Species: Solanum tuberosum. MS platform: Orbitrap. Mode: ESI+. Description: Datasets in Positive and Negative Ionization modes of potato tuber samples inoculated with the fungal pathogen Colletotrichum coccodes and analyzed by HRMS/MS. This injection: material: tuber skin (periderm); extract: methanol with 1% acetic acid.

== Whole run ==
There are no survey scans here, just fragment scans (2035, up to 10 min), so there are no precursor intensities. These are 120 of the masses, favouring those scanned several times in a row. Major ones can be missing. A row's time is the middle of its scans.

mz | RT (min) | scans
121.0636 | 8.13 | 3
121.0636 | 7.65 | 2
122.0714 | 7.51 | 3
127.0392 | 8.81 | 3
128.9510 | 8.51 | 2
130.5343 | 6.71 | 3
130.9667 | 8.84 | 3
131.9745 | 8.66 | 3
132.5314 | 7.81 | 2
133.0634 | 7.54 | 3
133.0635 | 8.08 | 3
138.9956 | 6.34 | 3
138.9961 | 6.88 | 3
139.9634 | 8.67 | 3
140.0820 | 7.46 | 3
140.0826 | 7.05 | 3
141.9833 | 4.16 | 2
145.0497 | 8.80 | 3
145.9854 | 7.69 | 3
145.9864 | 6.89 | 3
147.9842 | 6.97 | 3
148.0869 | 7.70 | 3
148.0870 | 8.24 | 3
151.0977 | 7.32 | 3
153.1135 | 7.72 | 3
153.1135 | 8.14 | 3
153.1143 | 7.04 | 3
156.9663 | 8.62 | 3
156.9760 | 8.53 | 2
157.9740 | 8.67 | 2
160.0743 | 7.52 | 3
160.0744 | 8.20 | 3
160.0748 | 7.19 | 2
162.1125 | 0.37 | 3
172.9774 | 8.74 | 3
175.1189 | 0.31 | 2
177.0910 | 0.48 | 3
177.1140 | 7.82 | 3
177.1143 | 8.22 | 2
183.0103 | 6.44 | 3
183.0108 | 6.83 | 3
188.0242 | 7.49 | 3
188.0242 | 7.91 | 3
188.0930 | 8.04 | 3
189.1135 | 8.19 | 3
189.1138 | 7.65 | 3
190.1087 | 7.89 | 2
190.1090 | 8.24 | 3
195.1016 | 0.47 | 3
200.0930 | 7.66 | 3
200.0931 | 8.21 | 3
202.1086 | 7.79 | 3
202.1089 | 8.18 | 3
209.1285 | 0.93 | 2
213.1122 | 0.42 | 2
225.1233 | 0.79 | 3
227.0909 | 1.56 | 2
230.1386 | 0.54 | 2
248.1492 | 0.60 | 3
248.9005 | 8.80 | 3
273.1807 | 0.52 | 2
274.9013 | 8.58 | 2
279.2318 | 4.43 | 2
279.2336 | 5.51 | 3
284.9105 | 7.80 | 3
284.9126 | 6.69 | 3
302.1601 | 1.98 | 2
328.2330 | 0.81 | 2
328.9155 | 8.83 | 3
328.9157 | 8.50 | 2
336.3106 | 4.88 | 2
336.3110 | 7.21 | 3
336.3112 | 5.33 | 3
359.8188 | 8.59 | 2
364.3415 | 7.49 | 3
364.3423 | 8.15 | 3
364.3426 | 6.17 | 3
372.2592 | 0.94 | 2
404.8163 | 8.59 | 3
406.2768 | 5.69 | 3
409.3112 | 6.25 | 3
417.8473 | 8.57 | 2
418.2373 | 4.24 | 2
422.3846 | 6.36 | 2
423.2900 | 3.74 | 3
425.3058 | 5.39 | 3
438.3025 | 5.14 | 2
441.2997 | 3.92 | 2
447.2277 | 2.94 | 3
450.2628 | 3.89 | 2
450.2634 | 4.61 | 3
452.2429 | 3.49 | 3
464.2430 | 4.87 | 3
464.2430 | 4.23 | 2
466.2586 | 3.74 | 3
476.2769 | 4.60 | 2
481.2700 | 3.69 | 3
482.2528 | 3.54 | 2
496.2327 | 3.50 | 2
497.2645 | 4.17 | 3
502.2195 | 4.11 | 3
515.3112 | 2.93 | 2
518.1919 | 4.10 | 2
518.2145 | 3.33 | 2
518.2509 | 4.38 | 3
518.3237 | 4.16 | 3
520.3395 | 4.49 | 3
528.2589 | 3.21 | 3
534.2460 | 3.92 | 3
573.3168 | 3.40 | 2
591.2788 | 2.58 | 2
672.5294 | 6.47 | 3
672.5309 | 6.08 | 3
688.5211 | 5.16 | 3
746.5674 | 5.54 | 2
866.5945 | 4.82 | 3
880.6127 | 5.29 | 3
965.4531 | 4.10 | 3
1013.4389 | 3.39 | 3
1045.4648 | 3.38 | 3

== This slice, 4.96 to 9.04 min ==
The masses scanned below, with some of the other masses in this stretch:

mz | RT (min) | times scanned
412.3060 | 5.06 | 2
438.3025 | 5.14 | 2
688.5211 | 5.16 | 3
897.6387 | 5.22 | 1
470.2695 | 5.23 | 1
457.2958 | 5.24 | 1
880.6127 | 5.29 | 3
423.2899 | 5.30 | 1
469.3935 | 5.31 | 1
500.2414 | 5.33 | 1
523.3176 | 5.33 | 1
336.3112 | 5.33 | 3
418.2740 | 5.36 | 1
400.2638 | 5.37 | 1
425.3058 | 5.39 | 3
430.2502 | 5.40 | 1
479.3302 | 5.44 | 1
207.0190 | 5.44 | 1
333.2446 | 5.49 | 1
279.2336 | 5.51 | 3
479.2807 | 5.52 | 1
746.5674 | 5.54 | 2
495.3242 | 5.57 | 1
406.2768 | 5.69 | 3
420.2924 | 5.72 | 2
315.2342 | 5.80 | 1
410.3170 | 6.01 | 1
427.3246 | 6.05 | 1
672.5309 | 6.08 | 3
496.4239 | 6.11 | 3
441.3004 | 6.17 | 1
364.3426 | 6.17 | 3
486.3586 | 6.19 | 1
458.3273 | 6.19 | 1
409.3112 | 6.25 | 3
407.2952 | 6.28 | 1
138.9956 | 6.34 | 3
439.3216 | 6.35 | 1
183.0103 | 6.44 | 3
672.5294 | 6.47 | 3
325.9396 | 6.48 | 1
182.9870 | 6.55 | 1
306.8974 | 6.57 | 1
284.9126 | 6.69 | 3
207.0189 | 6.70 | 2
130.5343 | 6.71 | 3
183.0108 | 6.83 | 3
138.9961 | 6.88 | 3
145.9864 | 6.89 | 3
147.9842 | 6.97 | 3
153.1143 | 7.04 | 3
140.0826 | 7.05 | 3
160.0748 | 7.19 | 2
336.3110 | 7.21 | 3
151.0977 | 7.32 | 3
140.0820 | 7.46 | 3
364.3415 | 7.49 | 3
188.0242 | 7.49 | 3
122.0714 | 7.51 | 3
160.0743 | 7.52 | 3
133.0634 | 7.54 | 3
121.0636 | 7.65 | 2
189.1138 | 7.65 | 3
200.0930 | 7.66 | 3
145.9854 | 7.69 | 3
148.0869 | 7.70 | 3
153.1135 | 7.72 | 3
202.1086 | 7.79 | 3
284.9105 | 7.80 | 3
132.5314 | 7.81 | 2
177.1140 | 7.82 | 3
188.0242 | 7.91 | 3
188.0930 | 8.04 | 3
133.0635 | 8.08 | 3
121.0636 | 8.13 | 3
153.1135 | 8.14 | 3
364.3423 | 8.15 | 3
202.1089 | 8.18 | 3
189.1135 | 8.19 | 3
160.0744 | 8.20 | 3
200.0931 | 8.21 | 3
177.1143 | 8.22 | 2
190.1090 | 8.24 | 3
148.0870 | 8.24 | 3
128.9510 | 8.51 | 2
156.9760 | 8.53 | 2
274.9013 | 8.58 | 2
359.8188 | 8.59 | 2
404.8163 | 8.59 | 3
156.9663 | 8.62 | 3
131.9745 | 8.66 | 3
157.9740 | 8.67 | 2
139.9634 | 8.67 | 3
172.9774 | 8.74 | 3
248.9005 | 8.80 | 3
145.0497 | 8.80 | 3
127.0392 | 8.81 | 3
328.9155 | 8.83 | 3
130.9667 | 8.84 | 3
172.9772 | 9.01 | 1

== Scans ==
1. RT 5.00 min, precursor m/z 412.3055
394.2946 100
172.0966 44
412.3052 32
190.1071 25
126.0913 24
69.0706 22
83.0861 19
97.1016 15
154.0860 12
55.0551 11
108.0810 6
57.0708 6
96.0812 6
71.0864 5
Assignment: Formula C23H41NO5 ([M+H]+), rings plus double bonds: 4. No structure assigned.
Peak formulas, by exact mass:
55.0551 C4H7+
57.0708 C4H9+
69.0706 C5H9+
71.0864 C5H11+
83.0861 C6H11+
96.0812 C6H10N+
97.1016 C7H13+
108.0810 C7H10N+
126.0913 C7H12NO+
154.0860 C8H12NO2+
172.0966 C8H14NO3+
190.1071 C8H16NO4+
394.2946 C23H40NO4+
412.3052 C23H42NO5+ precursor

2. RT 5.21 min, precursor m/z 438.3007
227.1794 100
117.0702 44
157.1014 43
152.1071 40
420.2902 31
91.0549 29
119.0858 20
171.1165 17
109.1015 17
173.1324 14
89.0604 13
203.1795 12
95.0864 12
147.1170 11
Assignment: Formula C28H39NO3 ([M+H]+), rings plus double bonds: 10. No structure assigned.
Peak formulas, by exact mass:
91.0549 C7H7+
95.0864 C7H11+
109.1015 C8H13+
117.0702 C9H9+
119.0858 C9H11+
147.1170 C11H15+
152.1071 C9H14NO+
157.1014 C12H13+
171.1165 C13H15+
173.1324 C13H17+
203.1795 C15H23+
227.1794 C17H23+
420.2902 C28H38NO2+

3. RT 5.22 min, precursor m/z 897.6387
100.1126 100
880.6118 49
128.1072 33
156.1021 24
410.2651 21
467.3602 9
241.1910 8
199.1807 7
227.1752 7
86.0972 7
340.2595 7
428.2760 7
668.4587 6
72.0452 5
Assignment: Losses from the precursor: NH3 to 880.6118. By mass alone: 156.1021 C8H14NO2+, 128.1072 C7H14NO+, 100.1126 C6H14N+, 86.0972 C5H12N+.

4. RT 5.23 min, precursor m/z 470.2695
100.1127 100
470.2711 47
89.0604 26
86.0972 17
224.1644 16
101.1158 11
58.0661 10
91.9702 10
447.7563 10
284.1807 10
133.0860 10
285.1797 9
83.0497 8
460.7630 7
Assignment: Tentative formulas, best first: C31H36NO3+ 0.43. By mass alone: 133.0860 C6H13O3+, 100.1127 C6H14N+, 89.0604 C4H9O2+, 86.0972 C5H12N+, 83.0497 C5H7O+. Commonly read as 89.0604 (polyethylene glycol unit), 86.0972 (leucine or isoleucine immonium), though other structures fit.

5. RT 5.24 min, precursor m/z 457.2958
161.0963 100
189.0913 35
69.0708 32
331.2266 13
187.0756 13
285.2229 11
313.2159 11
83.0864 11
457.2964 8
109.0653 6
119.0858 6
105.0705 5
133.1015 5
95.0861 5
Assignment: By mass alone: 119.0858 C9H11+, 109.0653 C7H9O+.

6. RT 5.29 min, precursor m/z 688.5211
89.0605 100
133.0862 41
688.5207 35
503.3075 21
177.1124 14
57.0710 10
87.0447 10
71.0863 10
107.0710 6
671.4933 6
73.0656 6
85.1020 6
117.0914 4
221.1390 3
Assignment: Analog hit: Polidocanol | CCCCCCCCCCCCOCCOCCOCCOCCOCCOCCOCCOCCOCCO | [M+NH4]+ | delta +88.0524 | +C4H8O2. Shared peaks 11, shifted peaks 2. Formula C34H70O12, [M+NH4]+. The scaffold is a hypothesis.
Peak formulas, by exact mass:
57.0710 C4H9+
71.0863 C5H11+
73.0656 C4H9O+
85.1020 C6H13+
87.0447 C4H7O2+
89.0605 C4H9O2+
107.0710 C4H11O3+
117.0914 C6H13O2+
133.0862 C6H13O3+
177.1124 C8H17O4+
221.1390 C10H21O5+
503.3075 C22H47O12+
671.4933 C34H71O12+
688.5207 C34H74NO12+ precursor

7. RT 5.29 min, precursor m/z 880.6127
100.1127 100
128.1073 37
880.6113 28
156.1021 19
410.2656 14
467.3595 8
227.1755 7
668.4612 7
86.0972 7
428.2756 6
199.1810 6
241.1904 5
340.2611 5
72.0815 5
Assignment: By mass alone: 156.1021 C8H14NO2+, 128.1073 C7H14NO+, 100.1127 C6H14N+, 86.0972 C5H12N+.

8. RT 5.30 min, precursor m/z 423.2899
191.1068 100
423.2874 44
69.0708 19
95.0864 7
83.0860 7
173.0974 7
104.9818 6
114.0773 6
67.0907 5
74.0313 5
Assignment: Best ion formula, uncertain: C28H39O3+. Confidence 0.51.
Peak formulas, by exact mass:
69.0708 C5H9+
83.0860 C6H11+
95.0864 C7H11+
173.0974 C12H13O+
191.1068 C12H15O2+
423.2874 C28H39O3+ precursor

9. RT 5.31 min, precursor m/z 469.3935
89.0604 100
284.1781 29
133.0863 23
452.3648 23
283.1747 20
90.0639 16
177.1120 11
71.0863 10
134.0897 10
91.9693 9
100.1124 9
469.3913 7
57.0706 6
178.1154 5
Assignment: Best ion formula, uncertain: C24H54NO7+. The selected precursor is its M+1 isotope peak. Confidence 0.67.

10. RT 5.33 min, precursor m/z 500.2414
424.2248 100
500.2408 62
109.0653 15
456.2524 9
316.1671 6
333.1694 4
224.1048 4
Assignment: The ion is C29H35NNaO5+. Another ion of the same compound would help confirm this. Confidence 0.95.
Peak formulas, by exact mass:
109.0653 C7H9O+
316.1671 C20H23NNaO+
424.2248 C27H31NNaO2+
456.2524 C28H35NNaO3+
500.2408 C29H35NNaO5+ precursor

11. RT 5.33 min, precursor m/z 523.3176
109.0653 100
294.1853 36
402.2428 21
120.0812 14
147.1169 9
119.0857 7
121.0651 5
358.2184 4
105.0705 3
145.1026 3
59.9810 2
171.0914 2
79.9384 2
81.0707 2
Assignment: Tentative formulas, best first: C31H43N2O5+ 0.20. By mass alone: 147.1169 C11H15+, 120.0812 C8H10N+, 119.0857 C9H11+, 109.0653 C7H9O+.

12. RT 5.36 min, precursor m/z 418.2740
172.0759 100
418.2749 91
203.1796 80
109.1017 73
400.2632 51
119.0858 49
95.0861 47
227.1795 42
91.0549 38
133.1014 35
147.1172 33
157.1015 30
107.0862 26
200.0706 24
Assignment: Formula only (level 4): ion C28H36NO2+; adduct uncertain.
Peak formulas, by exact mass:
91.0549 C7H7+
95.0861 C7H11+
107.0862 C8H11+
109.1017 C8H13+
119.0858 C9H11+
133.1014 C10H13+
147.1172 C11H15+
157.1015 C12H13+
172.0759 C11H10NO+
200.0706 C12H10NO2+
203.1796 C15H23+
227.1795 C17H23+
400.2632 C28H34NO+
418.2749 C28H36NO2+ precursor

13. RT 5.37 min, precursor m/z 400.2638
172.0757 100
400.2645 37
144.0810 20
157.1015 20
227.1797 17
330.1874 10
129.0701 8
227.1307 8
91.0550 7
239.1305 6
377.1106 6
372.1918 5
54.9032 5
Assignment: The ion is best explained as C28H34NO+.
Peak formulas, by exact mass:
91.0550 C7H7+
129.0701 C10H9+
144.0810 C10H10N+
157.1015 C12H13+
172.0757 C11H10NO+
227.1797 C17H23+
330.1874 C23H24NO+
400.2645 C28H34NO+ precursor

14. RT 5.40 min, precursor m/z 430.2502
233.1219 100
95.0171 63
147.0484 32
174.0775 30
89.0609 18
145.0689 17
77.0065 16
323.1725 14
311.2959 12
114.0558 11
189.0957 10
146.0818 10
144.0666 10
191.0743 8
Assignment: By mass alone: 146.0818 C6H12NO3+, 114.0558 C5H8NO2+.

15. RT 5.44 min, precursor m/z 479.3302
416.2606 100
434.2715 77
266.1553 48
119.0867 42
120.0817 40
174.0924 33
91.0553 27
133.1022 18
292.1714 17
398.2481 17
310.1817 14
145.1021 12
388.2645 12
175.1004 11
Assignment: By mass alone: 145.1021 C11H13+, 120.0817 C8H10N+. Commonly read as 120.0817 (phenylalanine immonium), though other structures fit.

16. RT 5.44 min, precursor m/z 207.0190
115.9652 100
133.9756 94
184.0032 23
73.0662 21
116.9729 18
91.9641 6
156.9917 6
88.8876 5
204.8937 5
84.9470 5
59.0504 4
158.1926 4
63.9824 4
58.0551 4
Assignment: Reads as inorganic or metal-containing ion. Confidence 0.80.

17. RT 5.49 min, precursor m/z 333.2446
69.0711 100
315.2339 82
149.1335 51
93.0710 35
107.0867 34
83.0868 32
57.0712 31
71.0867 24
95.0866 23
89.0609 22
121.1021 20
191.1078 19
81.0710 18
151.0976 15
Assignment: Losses from the precursor: H2O to 315.2339. By mass alone: 149.1335 C11H17+, 121.1021 C9H13+.

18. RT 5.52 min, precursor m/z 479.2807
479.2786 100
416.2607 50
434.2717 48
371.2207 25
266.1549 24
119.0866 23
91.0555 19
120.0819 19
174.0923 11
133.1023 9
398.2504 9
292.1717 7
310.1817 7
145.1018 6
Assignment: By mass alone: 145.1018 C11H13+.

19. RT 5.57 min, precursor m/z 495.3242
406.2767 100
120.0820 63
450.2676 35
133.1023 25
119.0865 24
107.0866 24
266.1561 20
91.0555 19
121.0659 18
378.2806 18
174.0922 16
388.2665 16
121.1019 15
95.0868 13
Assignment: Best ion formula, uncertain: C27H47N2O4S+. Confidence 0.59.
Peak formulas, by exact mass:
107.0866 C8H11+
119.0865 C9H11+
120.0820 C8H10N+
121.0659 C8H9O+
121.1019 C9H13+
133.1023 C10H13+
174.0922 C11H12NO+
378.2806 C26H36NO+
388.2665 C24H38NOS+
406.2767 C24H40NO2S+
450.2676 C25H40NO4S+

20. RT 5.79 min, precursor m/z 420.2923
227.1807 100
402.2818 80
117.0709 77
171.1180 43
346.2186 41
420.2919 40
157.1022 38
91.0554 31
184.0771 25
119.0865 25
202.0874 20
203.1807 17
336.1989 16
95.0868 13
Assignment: Losses from the precursor: H2O to 402.2818. By mass alone: 157.1022 C12H13+, 119.0865 C9H11+.

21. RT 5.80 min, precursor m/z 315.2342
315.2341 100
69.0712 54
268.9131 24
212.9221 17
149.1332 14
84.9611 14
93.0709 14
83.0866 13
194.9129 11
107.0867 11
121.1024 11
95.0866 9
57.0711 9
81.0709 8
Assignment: By mass alone: 149.1332 C11H17+.

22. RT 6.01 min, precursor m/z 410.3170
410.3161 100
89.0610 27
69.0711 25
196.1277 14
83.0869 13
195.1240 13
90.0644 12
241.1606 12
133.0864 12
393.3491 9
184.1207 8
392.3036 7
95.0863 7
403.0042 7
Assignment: By mass alone: 133.0864 C6H13O3+, 95.0863 C7H11+. Commonly read as 133.0864 (polyethylene glycol unit), though other structures fit.

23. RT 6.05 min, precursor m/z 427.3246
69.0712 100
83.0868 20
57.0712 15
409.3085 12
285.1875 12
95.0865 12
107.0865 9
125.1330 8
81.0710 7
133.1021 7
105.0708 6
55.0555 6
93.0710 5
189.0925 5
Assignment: By mass alone: 133.1021 C10H13+, 125.1330 C9H17+, 105.0708 C8H9+.

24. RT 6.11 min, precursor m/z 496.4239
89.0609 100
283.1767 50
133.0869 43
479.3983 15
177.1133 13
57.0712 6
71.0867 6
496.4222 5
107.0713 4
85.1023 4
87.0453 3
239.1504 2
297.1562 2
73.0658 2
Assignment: Losses from the precursor: NH3 to 479.3983. By mass alone: 133.0869 C6H13O3+. Commonly read as 133.0869 (polyethylene glycol unit), though other structures fit.

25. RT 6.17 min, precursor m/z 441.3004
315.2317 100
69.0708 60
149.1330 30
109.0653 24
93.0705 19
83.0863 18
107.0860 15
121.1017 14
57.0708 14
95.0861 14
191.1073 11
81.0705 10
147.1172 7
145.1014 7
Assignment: Likely formula C28H40O4 ([M+H]+, ion C28H41O4+). Confidence 0.83.
Peak formulas, by exact mass:
57.0708 C4H9+
69.0708 C5H9+
81.0705 C6H9+
83.0863 C6H11+
93.0705 C7H9+
95.0861 C7H11+
107.0860 C8H11+
109.0653 C7H9O+
121.1017 C9H13+
145.1014 C11H13+
147.1172 C11H15+
149.1330 C11H17+
191.1073 C12H15O2+
315.2317 C21H31O2+
Ranked candidates for C28H40O4 [M+H]+:
Jiangxienone, CC(C)C(C)C=CC(C)C1CCC2C(=CC(=O)OC3(C)CCC=CC3=O)C(=O)CCC21C (16%)
other (84%)

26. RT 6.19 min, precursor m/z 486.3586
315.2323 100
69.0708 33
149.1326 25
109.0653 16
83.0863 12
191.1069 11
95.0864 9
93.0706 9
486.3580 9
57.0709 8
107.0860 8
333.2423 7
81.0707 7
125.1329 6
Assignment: By mass alone: 149.1326 C11H17+, 125.1329 C9H17+, 109.0653 C7H9O+, 107.0860 C8H11+, 95.0864 C7H11+, 93.0706 C7H9+, 83.0863 C6H11+, 81.0707 C6H9+.

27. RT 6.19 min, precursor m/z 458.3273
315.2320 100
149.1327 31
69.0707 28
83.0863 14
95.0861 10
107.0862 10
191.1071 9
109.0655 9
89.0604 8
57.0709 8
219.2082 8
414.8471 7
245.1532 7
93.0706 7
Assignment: Appears at about the same time as scan 25, and the two masses fit one molecule, C28H40O4, as [M+H]+ there and [M+NH4]+ here. Tentatively Jiangxienone, CC(C)C(C)C=CC(C)C1CCC2C(=CC(=O)OC3(C)CCC=CC3=O)C(=O)CCC21C (C28H40O4, [M+NH4]+). Confidence 0.55.
Peak formulas, by exact mass:
57.0709 C4H9+
69.0707 C5H9+
83.0863 C6H11+
93.0706 C7H9+
95.0861 C7H11+
107.0862 C8H11+
109.0655 C7H9O+
149.1327 C11H17+
191.1071 C12H15O2+
245.1532 C16H21O2+
315.2320 C21H31O2+
Ranked candidates for C28H40O4 [M+NH4]+:
Jiangxienone, CC(C)C(C)C=CC(C)C1CCC2C(=CC(=O)OC3(C)CCC=CC3=O)C(=O)CCC21C (55%)
other (45%)

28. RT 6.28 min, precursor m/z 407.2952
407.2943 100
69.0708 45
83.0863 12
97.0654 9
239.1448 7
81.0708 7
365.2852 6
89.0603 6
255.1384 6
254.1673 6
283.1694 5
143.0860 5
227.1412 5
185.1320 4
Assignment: Losses from the precursor: C2H2O to 365.2852. By mass alone: 143.0860 C11H11+, 97.0654 C6H9O+, 89.0603 C4H9O2+, 83.0863 C6H11+.

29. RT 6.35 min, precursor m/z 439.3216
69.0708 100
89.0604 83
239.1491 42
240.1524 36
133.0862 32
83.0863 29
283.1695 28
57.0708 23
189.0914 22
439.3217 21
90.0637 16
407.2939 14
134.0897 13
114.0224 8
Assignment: By mass alone: 133.0862 C6H13O3+, 89.0604 C4H9O2+, 83.0863 C6H11+. Commonly read as 133.0862 (polyethylene glycol unit), 89.0604 (polyethylene glycol unit), though other structures fit.

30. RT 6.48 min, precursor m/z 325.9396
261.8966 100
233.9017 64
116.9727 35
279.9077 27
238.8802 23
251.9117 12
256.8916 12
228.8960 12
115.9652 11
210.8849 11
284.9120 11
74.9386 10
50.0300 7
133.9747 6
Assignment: Reads as inorganic or metal-containing ion. Confidence 0.80.

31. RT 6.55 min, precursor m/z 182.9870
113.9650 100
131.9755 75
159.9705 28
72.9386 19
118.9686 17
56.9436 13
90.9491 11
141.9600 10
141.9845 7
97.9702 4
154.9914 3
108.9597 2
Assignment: Reads as inorganic or metal-containing ion. Confidence 0.80.

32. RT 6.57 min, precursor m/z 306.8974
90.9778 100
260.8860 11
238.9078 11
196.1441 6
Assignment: Reads as inorganic or metal-containing ion. Confidence 0.65.

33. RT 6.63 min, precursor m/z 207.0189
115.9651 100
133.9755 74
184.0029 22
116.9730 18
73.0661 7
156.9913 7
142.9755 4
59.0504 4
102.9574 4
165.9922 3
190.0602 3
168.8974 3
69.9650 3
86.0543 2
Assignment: Reads as inorganic or metal-containing ion. Confidence 0.80.

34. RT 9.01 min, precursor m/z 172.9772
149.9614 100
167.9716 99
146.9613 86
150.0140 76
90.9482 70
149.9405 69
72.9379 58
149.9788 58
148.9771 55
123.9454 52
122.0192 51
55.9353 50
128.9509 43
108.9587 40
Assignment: Reads as inorganic or metal-containing ion. Confidence 0.80.

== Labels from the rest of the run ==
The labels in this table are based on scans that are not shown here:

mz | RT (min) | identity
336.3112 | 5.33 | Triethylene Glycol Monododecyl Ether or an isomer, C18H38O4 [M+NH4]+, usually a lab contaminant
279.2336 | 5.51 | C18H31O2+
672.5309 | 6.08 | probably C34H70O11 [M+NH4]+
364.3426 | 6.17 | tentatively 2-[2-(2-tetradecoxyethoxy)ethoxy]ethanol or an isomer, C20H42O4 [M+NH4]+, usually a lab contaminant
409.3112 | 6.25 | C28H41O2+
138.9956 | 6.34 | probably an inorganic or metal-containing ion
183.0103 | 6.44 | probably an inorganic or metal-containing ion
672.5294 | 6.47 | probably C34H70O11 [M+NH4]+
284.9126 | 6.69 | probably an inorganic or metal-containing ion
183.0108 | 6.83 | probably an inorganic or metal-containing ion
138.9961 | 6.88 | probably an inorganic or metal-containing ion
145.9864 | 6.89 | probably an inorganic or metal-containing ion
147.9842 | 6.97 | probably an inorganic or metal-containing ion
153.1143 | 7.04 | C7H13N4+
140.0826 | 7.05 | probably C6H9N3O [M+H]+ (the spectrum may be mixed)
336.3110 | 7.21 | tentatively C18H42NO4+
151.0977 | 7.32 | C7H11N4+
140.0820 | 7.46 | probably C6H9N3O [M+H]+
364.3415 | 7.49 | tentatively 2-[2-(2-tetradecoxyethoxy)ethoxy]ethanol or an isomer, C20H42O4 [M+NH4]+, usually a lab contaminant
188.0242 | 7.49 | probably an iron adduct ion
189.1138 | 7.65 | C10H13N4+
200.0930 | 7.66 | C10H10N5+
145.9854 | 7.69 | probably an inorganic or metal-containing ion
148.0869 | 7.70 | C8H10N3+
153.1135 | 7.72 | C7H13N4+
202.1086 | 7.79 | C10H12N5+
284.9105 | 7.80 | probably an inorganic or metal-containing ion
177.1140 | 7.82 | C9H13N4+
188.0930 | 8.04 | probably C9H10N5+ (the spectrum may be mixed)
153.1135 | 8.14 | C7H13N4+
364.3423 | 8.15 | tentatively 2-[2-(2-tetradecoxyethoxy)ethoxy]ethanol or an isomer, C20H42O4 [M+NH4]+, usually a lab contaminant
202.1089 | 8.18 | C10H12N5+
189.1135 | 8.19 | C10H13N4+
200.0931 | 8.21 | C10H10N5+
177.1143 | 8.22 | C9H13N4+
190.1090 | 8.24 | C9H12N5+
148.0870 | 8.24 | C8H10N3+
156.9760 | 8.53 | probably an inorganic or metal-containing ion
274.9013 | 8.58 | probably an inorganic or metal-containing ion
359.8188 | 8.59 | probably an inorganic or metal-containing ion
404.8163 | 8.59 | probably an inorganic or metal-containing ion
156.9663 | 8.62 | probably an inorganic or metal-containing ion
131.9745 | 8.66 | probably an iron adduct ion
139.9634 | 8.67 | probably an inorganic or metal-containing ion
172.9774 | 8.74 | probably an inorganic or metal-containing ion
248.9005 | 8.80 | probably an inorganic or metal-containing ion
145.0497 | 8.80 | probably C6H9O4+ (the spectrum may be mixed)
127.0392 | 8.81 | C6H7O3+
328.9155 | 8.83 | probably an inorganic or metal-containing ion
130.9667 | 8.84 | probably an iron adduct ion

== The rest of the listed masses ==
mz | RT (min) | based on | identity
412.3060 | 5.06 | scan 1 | probably C23H41NO5 [M+H]+
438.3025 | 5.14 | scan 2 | probably C28H39NO3 [M+H]+
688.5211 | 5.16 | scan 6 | probably C34H70O12 [M+NH4]+
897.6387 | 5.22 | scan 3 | not assigned
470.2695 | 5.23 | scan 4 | not assigned
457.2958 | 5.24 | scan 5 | not assigned
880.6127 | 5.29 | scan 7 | not assigned
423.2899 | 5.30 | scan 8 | tentatively C28H39O3+
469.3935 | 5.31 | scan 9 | perhaps an isotope peak of C24H54NO7+
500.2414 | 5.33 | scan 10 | probably C29H35NNaO5+
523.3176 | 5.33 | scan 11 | not assigned
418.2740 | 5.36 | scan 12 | C28H36NO2+
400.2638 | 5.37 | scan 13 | C28H34NO+
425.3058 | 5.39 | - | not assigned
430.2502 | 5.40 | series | probably a PEG-type polymer or detergent, one of a series 44.026 Da apart in neutral mass
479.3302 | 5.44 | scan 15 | not assigned
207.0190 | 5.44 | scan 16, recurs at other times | probably an inorganic or metal-containing ion (perhaps background, or a peak's tail)
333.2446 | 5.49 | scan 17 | not assigned
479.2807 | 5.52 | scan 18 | not assigned
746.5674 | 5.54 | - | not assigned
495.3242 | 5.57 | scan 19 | tentatively C27H47N2O4S+
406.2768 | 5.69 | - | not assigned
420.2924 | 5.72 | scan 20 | not assigned
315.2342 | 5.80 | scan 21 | not assigned
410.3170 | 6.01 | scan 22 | not assigned
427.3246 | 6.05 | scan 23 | not assigned
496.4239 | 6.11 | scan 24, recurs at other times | not assigned (perhaps background, or a peak's tail)
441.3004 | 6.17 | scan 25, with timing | probably [M+H]+ of the molecule that gives 458.3273 (tentatively Jiangxienone)
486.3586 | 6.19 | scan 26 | not assigned
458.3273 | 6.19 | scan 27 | tentatively Jiangxienone, C28H40O4 [M+NH4]+
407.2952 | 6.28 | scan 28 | not assigned
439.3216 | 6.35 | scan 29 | not assigned
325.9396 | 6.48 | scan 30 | probably an inorganic or metal-containing ion
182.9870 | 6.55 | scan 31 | probably an inorganic or metal-containing ion
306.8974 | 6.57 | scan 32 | probably an inorganic or metal-containing ion
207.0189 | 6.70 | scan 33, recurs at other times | probably an inorganic or metal-containing ion (perhaps background, or a peak's tail)
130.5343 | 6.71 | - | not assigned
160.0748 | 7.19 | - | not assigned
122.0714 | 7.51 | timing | probably [M+H-H2O]+ of the molecule that gives 140.0820 (C6H9N3O)
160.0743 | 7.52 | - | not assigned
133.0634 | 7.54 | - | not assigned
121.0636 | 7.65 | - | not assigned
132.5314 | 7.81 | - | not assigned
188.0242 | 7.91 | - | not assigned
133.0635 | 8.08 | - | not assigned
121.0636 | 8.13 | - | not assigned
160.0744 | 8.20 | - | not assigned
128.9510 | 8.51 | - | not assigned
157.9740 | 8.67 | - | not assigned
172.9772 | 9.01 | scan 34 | probably an inorganic or metal-containing ion

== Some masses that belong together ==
- At 6.19 min, 2 masses probably come from one molecule, tentatively Jiangxienone (C28H40O4): 458.3273 [M+NH4]+ and 441.3004 [M+H]+.
- At 7.46 min, 2 masses probably come from one molecule, C6H9N3O: 140.0820 [M+H]+ and 122.0714 [M+H-H2O]+.